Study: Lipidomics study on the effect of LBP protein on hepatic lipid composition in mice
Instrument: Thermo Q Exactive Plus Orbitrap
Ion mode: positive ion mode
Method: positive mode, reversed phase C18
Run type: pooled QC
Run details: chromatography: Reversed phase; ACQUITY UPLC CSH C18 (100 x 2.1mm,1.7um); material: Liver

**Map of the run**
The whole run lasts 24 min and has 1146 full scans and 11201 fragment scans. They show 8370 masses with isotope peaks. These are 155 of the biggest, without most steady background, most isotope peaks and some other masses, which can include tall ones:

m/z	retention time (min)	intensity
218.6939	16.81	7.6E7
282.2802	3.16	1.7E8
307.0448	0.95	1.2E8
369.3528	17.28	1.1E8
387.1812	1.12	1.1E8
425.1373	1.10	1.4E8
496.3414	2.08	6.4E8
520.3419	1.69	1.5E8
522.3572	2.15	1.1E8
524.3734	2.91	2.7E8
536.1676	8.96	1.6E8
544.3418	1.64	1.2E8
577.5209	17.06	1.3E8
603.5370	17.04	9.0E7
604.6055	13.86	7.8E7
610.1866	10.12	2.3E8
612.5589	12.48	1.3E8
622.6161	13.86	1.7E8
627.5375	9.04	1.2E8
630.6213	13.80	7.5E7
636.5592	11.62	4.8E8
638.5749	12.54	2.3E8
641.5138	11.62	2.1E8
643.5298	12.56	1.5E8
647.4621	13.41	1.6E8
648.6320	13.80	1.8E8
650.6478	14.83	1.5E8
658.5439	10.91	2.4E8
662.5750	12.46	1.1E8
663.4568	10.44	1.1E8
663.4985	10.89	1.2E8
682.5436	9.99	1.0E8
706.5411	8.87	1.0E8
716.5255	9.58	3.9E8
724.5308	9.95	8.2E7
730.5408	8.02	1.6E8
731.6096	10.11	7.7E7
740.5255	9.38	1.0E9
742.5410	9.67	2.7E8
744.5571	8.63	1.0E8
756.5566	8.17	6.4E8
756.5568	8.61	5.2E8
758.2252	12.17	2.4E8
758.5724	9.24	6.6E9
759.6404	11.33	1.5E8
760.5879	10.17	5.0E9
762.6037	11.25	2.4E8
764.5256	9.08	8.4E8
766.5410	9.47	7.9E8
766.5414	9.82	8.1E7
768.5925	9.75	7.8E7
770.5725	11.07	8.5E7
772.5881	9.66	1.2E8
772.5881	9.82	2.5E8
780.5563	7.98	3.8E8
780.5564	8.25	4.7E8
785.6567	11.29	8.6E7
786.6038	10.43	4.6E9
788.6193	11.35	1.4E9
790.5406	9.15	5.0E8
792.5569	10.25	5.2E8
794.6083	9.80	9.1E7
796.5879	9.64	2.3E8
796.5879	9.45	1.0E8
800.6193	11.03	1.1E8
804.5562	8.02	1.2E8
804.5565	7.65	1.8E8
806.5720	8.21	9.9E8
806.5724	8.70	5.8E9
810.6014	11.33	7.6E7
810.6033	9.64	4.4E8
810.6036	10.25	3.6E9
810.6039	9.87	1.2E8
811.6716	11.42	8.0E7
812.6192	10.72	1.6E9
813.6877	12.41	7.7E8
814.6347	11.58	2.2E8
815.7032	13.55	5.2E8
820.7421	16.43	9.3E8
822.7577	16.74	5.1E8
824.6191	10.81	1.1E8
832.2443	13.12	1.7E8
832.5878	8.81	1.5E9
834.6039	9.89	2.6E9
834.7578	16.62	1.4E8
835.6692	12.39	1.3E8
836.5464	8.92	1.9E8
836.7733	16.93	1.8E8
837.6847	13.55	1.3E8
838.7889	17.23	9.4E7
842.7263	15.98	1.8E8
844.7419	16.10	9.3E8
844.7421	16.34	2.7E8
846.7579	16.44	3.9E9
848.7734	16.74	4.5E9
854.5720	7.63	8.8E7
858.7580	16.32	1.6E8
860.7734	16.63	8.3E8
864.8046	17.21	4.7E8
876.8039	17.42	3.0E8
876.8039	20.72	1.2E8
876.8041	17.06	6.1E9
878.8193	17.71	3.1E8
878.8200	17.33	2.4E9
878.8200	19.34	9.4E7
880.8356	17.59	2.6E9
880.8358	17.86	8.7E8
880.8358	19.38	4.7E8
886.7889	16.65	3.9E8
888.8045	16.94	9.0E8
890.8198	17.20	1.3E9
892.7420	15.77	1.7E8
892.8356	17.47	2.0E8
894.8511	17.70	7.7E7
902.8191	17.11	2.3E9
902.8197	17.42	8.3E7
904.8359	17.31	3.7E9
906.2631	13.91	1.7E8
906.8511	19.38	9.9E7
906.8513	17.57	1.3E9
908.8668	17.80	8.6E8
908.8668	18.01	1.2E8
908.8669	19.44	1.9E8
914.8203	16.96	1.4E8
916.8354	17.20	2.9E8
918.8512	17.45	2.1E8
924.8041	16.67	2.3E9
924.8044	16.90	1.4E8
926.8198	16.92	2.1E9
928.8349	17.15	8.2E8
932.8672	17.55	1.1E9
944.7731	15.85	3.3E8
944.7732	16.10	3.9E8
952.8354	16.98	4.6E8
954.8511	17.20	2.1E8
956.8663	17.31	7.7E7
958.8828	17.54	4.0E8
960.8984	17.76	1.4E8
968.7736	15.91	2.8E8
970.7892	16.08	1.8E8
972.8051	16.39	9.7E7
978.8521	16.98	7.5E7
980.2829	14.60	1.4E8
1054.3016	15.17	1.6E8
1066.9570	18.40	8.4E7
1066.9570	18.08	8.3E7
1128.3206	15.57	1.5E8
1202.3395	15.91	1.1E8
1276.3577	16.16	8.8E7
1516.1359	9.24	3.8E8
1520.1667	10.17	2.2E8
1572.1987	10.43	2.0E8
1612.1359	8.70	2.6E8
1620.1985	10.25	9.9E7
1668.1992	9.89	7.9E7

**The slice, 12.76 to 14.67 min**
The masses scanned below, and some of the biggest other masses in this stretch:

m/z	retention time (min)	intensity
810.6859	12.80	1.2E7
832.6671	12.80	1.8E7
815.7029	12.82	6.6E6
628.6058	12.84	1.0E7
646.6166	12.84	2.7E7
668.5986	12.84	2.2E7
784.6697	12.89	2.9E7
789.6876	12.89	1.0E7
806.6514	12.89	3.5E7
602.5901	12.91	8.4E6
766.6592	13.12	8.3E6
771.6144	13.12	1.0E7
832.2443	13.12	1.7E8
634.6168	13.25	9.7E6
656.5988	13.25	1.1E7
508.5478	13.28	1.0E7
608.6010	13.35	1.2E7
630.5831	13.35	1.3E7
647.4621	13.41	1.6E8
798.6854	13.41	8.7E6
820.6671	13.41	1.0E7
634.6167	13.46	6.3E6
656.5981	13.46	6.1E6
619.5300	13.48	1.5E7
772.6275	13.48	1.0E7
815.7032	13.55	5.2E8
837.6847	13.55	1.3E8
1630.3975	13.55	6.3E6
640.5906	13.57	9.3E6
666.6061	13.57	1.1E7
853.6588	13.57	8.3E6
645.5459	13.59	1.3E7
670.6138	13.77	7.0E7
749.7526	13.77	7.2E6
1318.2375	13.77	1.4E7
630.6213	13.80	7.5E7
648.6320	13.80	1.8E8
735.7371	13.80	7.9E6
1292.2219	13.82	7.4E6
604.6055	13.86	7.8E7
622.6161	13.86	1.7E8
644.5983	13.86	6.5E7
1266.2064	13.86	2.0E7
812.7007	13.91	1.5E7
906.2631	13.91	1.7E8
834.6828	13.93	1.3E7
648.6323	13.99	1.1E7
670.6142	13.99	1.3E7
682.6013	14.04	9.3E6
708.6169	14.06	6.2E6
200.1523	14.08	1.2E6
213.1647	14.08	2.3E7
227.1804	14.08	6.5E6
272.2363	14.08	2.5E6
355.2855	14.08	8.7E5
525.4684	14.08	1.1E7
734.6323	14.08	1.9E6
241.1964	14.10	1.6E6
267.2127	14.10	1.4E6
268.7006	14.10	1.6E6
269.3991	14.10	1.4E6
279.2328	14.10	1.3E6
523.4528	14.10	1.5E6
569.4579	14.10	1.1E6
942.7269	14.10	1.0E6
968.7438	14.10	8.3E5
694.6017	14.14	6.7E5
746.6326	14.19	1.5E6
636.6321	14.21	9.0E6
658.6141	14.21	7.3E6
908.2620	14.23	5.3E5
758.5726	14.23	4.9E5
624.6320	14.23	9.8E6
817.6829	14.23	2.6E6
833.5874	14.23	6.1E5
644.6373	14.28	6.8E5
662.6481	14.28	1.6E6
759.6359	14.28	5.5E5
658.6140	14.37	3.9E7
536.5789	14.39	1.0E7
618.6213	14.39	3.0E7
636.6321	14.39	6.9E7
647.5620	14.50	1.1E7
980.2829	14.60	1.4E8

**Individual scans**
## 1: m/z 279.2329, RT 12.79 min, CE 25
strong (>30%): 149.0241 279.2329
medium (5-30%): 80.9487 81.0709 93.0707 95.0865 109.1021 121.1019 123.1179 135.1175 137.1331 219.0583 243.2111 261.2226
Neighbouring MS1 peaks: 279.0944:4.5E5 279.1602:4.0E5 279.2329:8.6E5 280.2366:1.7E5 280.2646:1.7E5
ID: Composition C18H31O2+; not identified further. The spectrum may be mixed.

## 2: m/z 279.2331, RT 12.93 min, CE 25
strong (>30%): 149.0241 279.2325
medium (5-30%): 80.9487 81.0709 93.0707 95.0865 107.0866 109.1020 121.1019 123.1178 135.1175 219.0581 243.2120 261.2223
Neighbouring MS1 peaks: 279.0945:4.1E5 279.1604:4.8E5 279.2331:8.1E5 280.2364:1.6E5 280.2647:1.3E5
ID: Composition C18H31O2+; not identified further. The spectrum may be mixed.

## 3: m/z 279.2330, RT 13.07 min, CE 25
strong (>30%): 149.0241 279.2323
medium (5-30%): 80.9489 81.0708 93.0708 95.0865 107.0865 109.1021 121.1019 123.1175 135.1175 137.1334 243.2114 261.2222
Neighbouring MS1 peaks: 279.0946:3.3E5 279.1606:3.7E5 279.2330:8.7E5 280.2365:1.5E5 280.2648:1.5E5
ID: Composition C18H31O2+; not identified further.

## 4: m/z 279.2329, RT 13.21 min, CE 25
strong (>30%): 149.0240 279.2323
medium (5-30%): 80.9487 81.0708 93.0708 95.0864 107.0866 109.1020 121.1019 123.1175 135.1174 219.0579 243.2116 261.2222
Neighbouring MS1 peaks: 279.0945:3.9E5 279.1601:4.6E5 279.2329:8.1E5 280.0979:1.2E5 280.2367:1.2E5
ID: Composition C18H31O2+; not identified further. The spectrum may be mixed.

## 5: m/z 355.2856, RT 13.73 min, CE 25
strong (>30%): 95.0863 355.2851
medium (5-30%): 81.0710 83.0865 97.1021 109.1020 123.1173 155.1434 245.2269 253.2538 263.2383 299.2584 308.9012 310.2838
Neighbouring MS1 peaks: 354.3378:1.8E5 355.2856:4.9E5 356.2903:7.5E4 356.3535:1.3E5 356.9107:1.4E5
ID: Composition C21H39O4+; not identified further. Confidence 0.99.
Peaks:
81.0710 C6H9+
83.0865 C6H11+
95.0863 C7H11+
97.1021 C7H13+
109.1020 C8H13+
123.1173 C9H15+
155.1434 C10H19O+
253.2538 C17H33O+ (loss of C4H6O3)
263.2383 C18H31O+ (loss of C3H8O3)
355.2851 C21H39O4+ (precursor)

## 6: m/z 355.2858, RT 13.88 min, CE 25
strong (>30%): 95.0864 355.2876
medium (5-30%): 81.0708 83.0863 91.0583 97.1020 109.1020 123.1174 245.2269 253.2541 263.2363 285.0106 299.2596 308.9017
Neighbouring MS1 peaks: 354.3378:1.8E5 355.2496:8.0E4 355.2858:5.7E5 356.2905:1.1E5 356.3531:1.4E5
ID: Composition C21H39O4+; not identified further. Confidence 1.00.
Peaks:
81.0708 C6H9+
83.0863 C6H11+
95.0864 C7H11+
97.1020 C7H13+
109.1020 C8H13+
123.1174 C9H15+
253.2541 C17H33O+ (loss of C4H6O3)
299.2596 C18H35O3+ (loss of C3H4O)
355.2876 C21H39O4+ (precursor)

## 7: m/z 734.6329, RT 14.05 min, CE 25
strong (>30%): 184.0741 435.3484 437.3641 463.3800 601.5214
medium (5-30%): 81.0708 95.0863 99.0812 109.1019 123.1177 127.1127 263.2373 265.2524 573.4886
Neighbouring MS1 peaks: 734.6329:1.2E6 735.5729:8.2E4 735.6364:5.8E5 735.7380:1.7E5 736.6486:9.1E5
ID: Level 3: TG 42:3 | C45H80O6 | [M+NH4]+.
Peaks:
81.0708 C6H9+
95.0863 C7H11+
99.0812 C6H11O+
109.1019 C8H13+
123.1177 C9H15+
127.1127 C8H15O+
437.3641 C27H49O4+
463.3800 C29H51O4+
601.5214 C39H69O4+ (loss of C6H15NO2)

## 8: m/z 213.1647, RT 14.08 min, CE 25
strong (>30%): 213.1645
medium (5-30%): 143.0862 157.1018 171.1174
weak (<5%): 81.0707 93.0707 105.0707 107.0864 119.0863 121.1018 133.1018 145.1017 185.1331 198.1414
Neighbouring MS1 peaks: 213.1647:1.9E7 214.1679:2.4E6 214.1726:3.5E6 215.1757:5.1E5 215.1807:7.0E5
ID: Composition C16H21+; not identified further. Confidence 1.00.
Peaks:
81.0707 C6H9+ (loss of C10H12)
93.0707 C7H9+ (loss of C9H12)
105.0707 C8H9+ (loss of C8H12)
107.0864 C8H11+ (loss of C8H10)
119.0863 C9H11+ (loss of C7H10)
121.1018 C9H13+ (loss of C7H8)
133.1018 C10H13+ (loss of C6H8)
143.0862 C11H11+ (loss of C5H10)
145.1017 C11H13+ (loss of C5H8)
157.1018 C12H13+ (loss of C4H8)
171.1174 C13H15+ (loss of C3H6)
185.1331 C14H17+ (loss of C2H4)
198.1414 C15H18+•
213.1645 C16H21+ (precursor)

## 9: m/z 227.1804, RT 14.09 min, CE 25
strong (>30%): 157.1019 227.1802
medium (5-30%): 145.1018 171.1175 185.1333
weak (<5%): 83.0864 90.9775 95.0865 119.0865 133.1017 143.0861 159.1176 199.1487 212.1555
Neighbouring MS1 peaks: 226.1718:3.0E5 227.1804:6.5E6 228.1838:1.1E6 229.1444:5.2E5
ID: Composition C17H23+; not identified further. Confidence 1.00.
Peaks:
83.0864 C6H11+ (loss of C11H12)
119.0865 C9H11+ (loss of C8H12)
143.0861 C11H11+ (loss of C6H12)
145.1018 C11H13+ (loss of C6H10)
157.1019 C12H13+ (loss of C5H10)
159.1176 C12H15+ (loss of C5H8)
171.1175 C13H15+ (loss of C4H8)
185.1333 C14H17+ (loss of C3H6)
227.1802 C17H23+ (precursor)

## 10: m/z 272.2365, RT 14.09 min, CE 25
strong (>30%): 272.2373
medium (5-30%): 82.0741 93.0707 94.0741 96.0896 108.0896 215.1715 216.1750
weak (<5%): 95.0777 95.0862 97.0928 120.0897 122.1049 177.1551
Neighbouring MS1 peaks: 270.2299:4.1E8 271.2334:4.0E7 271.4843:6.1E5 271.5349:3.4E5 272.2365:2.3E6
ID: Mass differences fit C4H8 to 216.1750. Low-mass fragments fit 95.0862 C7H11+, 93.0707 C7H9+.

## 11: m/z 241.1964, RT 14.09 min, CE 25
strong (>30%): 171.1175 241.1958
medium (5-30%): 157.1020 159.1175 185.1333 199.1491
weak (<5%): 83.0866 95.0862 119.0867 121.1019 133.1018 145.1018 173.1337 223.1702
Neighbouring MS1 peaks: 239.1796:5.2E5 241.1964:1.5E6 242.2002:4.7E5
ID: Composition C18H25+; not identified further. Confidence 0.99.
Peaks:
83.0866 C6H11+ (loss of C12H14)
95.0862 C7H11+ (loss of C11H14)
119.0867 C9H11+ (loss of C9H14)
121.1019 C9H13+ (loss of C9H12)
133.1018 C10H13+ (loss of C8H12)
145.1018 C11H13+ (loss of C7H12)
157.1020 C12H13+ (loss of C6H12)
159.1175 C12H15+ (loss of C6H10)
171.1175 C13H15+ (loss of C5H10)
173.1337 C13H17+ (loss of C5H8)
185.1333 C14H17+ (loss of C4H8)
199.1491 C15H19+ (loss of C3H6)
241.1958 C18H25+ (precursor)

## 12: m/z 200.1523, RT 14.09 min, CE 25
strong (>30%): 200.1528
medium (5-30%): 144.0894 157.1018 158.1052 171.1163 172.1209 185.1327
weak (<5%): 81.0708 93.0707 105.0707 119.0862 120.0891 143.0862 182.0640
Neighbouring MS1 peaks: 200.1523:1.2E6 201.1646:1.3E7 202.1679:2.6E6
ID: Mass differences fit C2H4 to 172.1209, C3H6 to 158.1052, C4H8 to 144.0894.

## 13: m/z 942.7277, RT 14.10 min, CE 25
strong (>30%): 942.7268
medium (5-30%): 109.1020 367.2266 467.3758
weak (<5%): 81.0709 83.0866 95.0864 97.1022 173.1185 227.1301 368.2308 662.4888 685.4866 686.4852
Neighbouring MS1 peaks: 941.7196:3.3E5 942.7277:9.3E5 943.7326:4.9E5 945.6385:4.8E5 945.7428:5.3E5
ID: Low-mass fragments fit 173.1185 C9H17O3+, 109.1020 C8H13+, 97.1022 C7H13+, 95.0864 C7H11+, 83.0866 C6H11+, 81.0709 C6H9+.

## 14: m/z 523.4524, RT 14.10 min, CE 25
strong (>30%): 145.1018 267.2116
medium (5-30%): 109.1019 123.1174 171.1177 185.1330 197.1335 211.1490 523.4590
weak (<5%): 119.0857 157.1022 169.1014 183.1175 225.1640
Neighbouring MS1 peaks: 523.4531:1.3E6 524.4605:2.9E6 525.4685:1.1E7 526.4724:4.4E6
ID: Low-mass fragments fit 171.1177 C13H15+, 145.1018 C11H13+, 123.1174 C9H15+, 109.1019 C8H13+.

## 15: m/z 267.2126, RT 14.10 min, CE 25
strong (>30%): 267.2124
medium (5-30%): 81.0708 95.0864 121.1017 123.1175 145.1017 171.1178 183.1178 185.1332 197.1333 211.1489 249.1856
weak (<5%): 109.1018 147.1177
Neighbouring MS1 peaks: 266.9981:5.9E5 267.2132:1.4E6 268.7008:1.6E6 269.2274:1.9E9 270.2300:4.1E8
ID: Composition C20H27+; not identified further. Confidence 1.00.
Peaks:
81.0708 C6H9+ (loss of C14H18)
95.0864 C7H11+ (loss of C13H16)
109.1018 C8H13+ (loss of C12H14)
121.1017 C9H13+ (loss of C11H14)
123.1175 C9H15+ (loss of C11H12)
145.1017 C11H13+ (loss of C9H14)
147.1177 C11H15+ (loss of C9H12)
171.1178 C13H15+ (loss of C7H12)
183.1178 C14H15+ (loss of C6H12)
185.1332 C14H17+ (loss of C6H10)
197.1333 C15H17+ (loss of C5H10)
211.1489 C16H19+ (loss of C4H8)
267.2124 C20H27+ (precursor)

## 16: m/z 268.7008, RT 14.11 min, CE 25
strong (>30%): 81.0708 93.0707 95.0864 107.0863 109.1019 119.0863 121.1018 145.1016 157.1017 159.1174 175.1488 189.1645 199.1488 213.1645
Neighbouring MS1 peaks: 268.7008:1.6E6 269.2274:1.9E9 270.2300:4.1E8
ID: Not annotated. The spectrum may be mixed.

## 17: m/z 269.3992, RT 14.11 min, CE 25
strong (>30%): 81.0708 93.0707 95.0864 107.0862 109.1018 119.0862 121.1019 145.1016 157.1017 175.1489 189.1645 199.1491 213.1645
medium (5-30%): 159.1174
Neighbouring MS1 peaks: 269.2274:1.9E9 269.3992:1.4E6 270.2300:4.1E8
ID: No annotation. The spectrum may be mixed.

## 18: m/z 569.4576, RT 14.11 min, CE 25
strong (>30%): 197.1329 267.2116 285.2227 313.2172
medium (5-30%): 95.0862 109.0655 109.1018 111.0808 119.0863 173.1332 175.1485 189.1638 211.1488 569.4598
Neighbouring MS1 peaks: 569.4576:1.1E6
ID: Tentative composition C37H61O4+.

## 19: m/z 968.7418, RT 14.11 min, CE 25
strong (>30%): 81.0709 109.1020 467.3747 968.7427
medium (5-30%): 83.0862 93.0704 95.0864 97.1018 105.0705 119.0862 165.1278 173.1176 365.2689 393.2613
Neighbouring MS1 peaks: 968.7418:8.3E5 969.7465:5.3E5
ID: Low-mass fragments fit 119.0862 C9H11+, 109.1020 C8H13+, 105.0705 C8H9+, 97.1018 C7H13+, 95.0864 C7H11+, 93.0704 C7H9+, 83.0862 C6H11+, 81.0709 C6H9+.

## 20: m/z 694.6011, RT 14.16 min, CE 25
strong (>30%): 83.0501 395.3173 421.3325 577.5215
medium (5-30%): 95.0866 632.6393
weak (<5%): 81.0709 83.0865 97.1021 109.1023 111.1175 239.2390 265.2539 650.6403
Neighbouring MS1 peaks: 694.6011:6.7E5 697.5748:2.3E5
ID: Ion C42H80NO6+, likely [M+NH4]+ of C42H76O6; structure open. Confidence 0.99.
Peaks:
81.0709 C6H9+
83.0501 C5H7O+
83.0865 C6H11+
95.0866 C7H11+
265.2539 C18H33O+
395.3173 C24H43O4+
577.5215 C37H69O4+ (loss of C5H11NO2)

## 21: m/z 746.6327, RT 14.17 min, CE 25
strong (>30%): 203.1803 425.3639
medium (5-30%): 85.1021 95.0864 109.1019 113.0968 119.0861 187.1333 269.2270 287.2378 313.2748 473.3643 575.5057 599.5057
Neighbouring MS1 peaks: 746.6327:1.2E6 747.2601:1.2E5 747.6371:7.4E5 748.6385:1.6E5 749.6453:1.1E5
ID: Lipid: TG 43:4 (C46H80O6, [M+NH4]+).
Peaks:
85.1021 C6H13+
95.0864 C7H11+
109.1019 C8H13+
113.0968 C7H13O+
119.0861 C9H11+
203.1803 C15H23+
473.3643 C30H49O4+
575.5057 C37H67O4+ (loss of C9H17NO2)
599.5057 C39H67O4+ (loss of C7H17NO2)

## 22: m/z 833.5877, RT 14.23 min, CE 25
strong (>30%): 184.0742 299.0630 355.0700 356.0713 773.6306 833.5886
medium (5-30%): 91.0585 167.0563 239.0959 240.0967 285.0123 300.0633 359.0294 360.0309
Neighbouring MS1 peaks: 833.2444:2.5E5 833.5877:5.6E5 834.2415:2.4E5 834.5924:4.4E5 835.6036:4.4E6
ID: Not annotated.

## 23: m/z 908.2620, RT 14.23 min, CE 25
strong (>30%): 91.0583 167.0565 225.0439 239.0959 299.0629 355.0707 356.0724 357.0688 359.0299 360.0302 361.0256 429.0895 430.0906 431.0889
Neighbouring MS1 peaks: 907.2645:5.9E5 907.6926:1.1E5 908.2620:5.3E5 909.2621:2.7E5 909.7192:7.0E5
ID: Likely siloxane background ion. Confidence 0.95.

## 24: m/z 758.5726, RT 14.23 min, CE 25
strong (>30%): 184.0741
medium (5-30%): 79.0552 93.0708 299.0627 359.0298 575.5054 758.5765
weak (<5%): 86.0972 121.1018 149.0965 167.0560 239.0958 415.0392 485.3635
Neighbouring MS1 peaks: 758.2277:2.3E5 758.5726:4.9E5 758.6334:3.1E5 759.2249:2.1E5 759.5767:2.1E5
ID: Ion C42H81NO8P+, likely [M+H]+ of C42H80NO8P; structure open. Confidence 0.87. Class: Glycerophospholipids. The spectrum may be mixed.
Peaks:
79.0552 C6H7+
93.0708 C7H9+
121.1018 C9H13+
149.0965 C10H13O+
184.0741 C5H15NO4P+
575.5054 C37H67O4+ (loss of C5H14NO4P)
758.5765 C42H81NO8P+ (precursor)

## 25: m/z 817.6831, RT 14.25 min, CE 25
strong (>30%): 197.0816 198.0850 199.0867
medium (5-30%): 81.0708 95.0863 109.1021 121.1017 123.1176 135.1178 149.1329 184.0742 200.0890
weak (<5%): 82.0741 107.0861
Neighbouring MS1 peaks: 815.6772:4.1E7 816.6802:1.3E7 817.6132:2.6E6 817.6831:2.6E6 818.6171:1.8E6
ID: Low-mass fragments fit 135.1178 C10H15+, 123.1176 C9H15+, 121.1017 C9H13+, 109.1021 C8H13+, 95.0863 C7H11+, 81.0708 C6H9+. The spectrum may be mixed.

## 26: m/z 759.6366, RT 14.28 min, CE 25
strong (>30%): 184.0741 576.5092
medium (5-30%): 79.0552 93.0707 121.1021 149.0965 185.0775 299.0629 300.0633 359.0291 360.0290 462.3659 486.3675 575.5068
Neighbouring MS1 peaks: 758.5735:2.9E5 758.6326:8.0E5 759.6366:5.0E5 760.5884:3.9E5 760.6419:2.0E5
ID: sphingomyelin; SM 38:1;O2; C43H87N2O6P; [M+H]+.
Peaks:
79.0552 C6H7+
93.0707 C7H9+
121.1021 C9H13+
149.0965 C10H13O+
184.0741 C5H15NO4P+

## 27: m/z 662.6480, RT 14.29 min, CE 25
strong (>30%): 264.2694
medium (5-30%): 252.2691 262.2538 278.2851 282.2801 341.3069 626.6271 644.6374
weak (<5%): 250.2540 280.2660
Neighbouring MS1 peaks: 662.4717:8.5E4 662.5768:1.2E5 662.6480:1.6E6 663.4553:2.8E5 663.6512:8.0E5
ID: Fragments are those of a ceramide. Mass fits Cer 18:1;O2/25:1, C43H83NO3, as [M+H]+.
Peaks:
341.3069 C21H41O3+
626.6271 C43H80NO+ (loss of 2 H2O)
644.6374 C43H82NO2+ (loss of H2O)

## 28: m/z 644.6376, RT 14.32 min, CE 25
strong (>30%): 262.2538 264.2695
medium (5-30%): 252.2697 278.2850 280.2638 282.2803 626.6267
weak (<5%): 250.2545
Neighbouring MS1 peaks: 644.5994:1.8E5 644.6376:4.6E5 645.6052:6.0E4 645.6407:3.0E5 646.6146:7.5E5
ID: Elutes with scan 27, and the two masses fit one molecule, C43H83NO3, as [M+H]+ there and [M+H-H2O]+ here. The ion is then C43H82NO2+.

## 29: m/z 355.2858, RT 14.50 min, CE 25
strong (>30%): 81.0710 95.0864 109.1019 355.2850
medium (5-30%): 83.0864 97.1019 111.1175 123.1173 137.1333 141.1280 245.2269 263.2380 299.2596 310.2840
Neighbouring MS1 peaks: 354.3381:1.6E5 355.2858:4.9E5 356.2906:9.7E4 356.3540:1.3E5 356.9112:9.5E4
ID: Tentative formulas, best first: C21H39O4+, score 0.88. If right, neutral C21H38O4, [M+H]+. Under C21H39O4+: peaks explained: 299.2596 C18H35O3+, 263.2380 C18H31O+, 141.1280 C9H17O+, 137.1333 C10H17+, 123.1173 C9H15+, 111.1175 C8H15+, 109.1019 C8H13+, 97.1019 C7H13+, 95.0864 C7H11+, 83.0864 C6H11+, 81.0710 C6H9+.

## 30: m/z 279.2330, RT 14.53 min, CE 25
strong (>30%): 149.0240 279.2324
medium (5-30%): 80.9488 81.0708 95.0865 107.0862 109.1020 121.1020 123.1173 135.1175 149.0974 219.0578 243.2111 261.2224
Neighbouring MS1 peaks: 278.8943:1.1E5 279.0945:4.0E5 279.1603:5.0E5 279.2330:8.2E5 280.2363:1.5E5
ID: Composition C18H31O2+; not identified further. May be an in-source fragment. The spectrum may be mixed.

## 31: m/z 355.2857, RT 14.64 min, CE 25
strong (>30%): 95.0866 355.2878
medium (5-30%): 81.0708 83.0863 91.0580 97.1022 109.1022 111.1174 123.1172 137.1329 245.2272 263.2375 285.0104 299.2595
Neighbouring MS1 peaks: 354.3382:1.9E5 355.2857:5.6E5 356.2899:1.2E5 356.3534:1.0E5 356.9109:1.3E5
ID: Composition C21H39O4+; not identified further. Confidence 1.00.
Peaks:
81.0708 C6H9+
83.0863 C6H11+
95.0866 C7H11+
97.1022 C7H13+
109.1022 C8H13+
111.1174 C8H15+
123.1172 C9H15+
137.1329 C10H17+
299.2595 C18H35O3+ (loss of C3H4O)
355.2878 C21H39O4+ (precursor)

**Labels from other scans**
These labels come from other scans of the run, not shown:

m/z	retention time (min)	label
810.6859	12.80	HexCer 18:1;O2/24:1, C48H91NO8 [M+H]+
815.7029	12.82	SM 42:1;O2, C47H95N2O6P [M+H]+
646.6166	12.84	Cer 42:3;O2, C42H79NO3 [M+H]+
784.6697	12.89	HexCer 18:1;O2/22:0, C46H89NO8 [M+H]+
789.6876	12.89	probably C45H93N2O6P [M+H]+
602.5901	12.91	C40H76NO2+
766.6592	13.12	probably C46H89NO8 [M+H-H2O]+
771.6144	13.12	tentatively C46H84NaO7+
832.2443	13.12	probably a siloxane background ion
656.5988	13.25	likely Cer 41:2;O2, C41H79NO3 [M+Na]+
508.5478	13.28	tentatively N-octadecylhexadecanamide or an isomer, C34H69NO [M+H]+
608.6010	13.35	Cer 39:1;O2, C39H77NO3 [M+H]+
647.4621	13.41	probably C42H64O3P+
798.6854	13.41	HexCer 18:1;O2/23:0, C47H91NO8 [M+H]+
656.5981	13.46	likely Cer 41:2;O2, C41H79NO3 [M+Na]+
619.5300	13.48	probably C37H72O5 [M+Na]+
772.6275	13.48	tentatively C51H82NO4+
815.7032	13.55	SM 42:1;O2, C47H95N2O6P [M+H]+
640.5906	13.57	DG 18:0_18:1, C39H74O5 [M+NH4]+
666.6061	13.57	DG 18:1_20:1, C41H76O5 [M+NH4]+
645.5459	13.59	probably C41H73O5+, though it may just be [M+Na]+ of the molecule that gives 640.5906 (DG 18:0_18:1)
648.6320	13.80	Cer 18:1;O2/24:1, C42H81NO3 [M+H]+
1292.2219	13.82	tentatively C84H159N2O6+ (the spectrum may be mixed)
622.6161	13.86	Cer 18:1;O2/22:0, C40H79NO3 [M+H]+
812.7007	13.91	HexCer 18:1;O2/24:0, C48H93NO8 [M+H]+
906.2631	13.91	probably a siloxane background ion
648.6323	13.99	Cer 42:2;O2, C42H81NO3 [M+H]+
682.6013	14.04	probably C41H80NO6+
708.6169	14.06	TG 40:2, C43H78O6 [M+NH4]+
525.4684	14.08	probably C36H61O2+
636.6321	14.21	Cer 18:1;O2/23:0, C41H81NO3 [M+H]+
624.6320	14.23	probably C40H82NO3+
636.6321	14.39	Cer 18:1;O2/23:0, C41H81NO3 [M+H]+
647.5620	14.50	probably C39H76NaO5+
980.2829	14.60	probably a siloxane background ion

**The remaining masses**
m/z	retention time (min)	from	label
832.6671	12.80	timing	probably [M+Na]+ of the molecule that gives 810.6859 (HexCer 18:1;O2/24:1)
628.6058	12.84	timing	probably [M+H-H2O]+ of the molecule that gives 646.6166 (Cer 42:3;O2)
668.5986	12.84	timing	probably [M+Na]+ of the molecule that gives 646.6166 (Cer 42:3;O2)
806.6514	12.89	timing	probably [M+Na]+ of the molecule that gives 784.6697 (HexCer 18:1;O2/22:0)
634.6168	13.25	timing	probably [M+H]+ of the molecule that gives 656.5988 (likely Cer 41:2;O2)
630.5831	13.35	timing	probably [M+Na]+ of the molecule that gives 608.6010 (Cer 39:1;O2)
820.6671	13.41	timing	probably [M+Na]+ of the molecule that gives 798.6854 (HexCer 18:1;O2/23:0)
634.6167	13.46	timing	probably [M+H]+ of the molecule that gives 656.5981 (likely Cer 41:2;O2)
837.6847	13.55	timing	probably [M+Na]+ of the molecule that gives 815.7032 (SM 42:1;O2)
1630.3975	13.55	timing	probably [2M+H]+ of the molecule that gives 815.7032 (SM 42:1;O2)
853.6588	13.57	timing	probably [M+K]+ of the molecule that gives 815.7032 (SM 42:1;O2)
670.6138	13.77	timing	probably [M+Na]+ of the molecule that gives 648.6320 (Cer 18:1;O2/24:1)
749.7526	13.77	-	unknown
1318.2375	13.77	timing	probably [2M+Na]+ of the molecule that gives 648.6320 (Cer 18:1;O2/24:1)
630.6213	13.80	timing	probably [M+H-H2O]+ of the molecule that gives 648.6320 (Cer 18:1;O2/24:1)
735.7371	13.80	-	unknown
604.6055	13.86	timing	probably [M+H-H2O]+ of the molecule that gives 622.6161 (Cer 18:1;O2/22:0)
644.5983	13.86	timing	probably [M+Na]+ of the molecule that gives 622.6161 (Cer 18:1;O2/22:0)
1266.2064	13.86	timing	probably [2M+Na]+ of the molecule that gives 622.6161 (Cer 18:1;O2/22:0)
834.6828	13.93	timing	probably [M+Na]+ of the molecule that gives 812.7007 (HexCer 18:1;O2/24:0)
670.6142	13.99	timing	probably [M+Na]+ of the molecule that gives 648.6323 (Cer 42:2;O2)
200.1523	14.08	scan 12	unknown
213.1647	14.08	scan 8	C16H21+
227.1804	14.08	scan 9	C17H23+
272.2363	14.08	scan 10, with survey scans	probably an isotope peak of 269.2273
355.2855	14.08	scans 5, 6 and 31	C21H39O4+
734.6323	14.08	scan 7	TG 42:3, C45H80O6 [M+NH4]+
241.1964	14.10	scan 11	C18H25+
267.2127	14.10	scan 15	C20H27+
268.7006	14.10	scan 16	unknown
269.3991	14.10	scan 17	unknown
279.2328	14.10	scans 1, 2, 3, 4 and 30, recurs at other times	probably C18H31O2+ (the spectrum may be mixed) (perhaps background, or a peak's tail)
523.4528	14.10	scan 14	unknown
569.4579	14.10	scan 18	tentatively C37H61O4+
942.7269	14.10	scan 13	unknown
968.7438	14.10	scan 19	unknown
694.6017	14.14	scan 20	probably C42H76O6 [M+NH4]+
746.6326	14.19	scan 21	TG 43:4, C46H80O6 [M+NH4]+
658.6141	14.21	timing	probably [M+Na]+ of the molecule that gives 636.6321 (Cer 18:1;O2/23:0)
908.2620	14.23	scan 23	probably a siloxane background ion
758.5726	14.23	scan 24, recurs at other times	probably C42H80NO8P [M+H]+ (the spectrum may be mixed) (perhaps background, or a peak's tail)
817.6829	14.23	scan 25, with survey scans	probably an isotope peak of 814.6743
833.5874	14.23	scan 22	unknown
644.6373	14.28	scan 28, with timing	probably [M+H-H2O]+ of the molecule that gives 662.6481 (Cer 18:1;O2/25:1)
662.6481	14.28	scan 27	Cer 18:1;O2/25:1, C43H83NO3 [M+H]+
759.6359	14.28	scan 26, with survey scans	probably an isotope peak of 758.6326, and not the ion that its scan alone suggests
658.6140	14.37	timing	probably [M+Na]+ of the molecule that gives 636.6321 (Cer 18:1;O2/23:0)
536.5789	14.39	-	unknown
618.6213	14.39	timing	probably [M+H-H2O]+ of the molecule that gives 636.6321 (Cer 18:1;O2/23:0)

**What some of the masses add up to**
- At 12.80 min, 2 masses probably come from one molecule, HexCer 18:1;O2/24:1 (C48H91NO8): 810.6859 [M+H]+ and 832.6671 [M+Na]+.
- At 12.84 min, 3 masses probably come from one molecule, Cer 42:3;O2 (C42H79NO3): 646.6166 [M+H]+, 668.5986 [M+Na]+ and 628.6058 [M+H-H2O]+.
- At 12.89 min, 2 masses probably come from one molecule, HexCer 18:1;O2/22:0 (C46H89NO8): 784.6697 [M+H]+ and 806.6514 [M+Na]+.
- At 13.25 min, 2 masses probably come from one molecule, likely Cer 41:2;O2 (C41H79NO3): 656.5988 [M+Na]+ and 634.6168 [M+H]+.
- At 13.35 min, 2 masses probably come from one molecule, Cer 39:1;O2 (C39H77NO3): 608.6010 [M+H]+ and 630.5831 [M+Na]+.
- At 13.41 min, 2 masses probably come from one molecule, HexCer 18:1;O2/23:0 (C47H91NO8): 798.6854 [M+H]+ and 820.6671 [M+Na]+.
- At 13.46 min, 2 masses probably come from one molecule, likely Cer 41:2;O2 (C41H79NO3): 656.5981 [M+Na]+ and 634.6167 [M+H]+.
- At 13.55 min, 4 masses probably come from one molecule, SM 42:1;O2 (C47H95N2O6P): 815.7032 [M+H]+, 837.6847 [M+Na]+, 853.6588 [M+K]+ and 1630.3975 [2M+H]+.
- At 13.80 min, 4 masses probably come from one molecule, Cer 18:1;O2/24:1 (C42H81NO3): 648.6320 [M+H]+, 670.6138 [M+Na]+, 630.6213 [M+H-H2O]+ and 1318.2375 [2M+Na]+.
- At 13.86 min, 4 masses probably come from one molecule, Cer 18:1;O2/22:0 (C40H79NO3): 622.6161 [M+H]+, 644.5983 [M+Na]+, 604.6055 [M+H-H2O]+ and 1266.2064 [2M+Na]+.
- At 13.91 min, 2 masses probably come from one molecule, HexCer 18:1;O2/24:0 (C48H93NO8): 812.7007 [M+H]+ and 834.6828 [M+Na]+.
- At 13.99 min, 2 masses probably come from one molecule, Cer 42:2;O2 (C42H81NO3): 648.6323 [M+H]+ and 670.6142 [M+Na]+.
- At 14.21 min, 2 masses probably come from one molecule, Cer 18:1;O2/23:0 (C41H81NO3): 636.6321 [M+H]+ and 658.6141 [M+Na]+.
- At 14.28 min, 2 masses probably come from one molecule, Cer 18:1;O2/25:1 (C43H83NO3): 662.6481 [M+H]+ and 644.6373 [M+H-H2O]+.
- At 14.39 min, 3 masses probably come from one molecule, Cer 18:1;O2/23:0 (C41H81NO3): 636.6321 [M+H]+, 658.6140 [M+Na]+ and 618.6213 [M+H-H2O]+.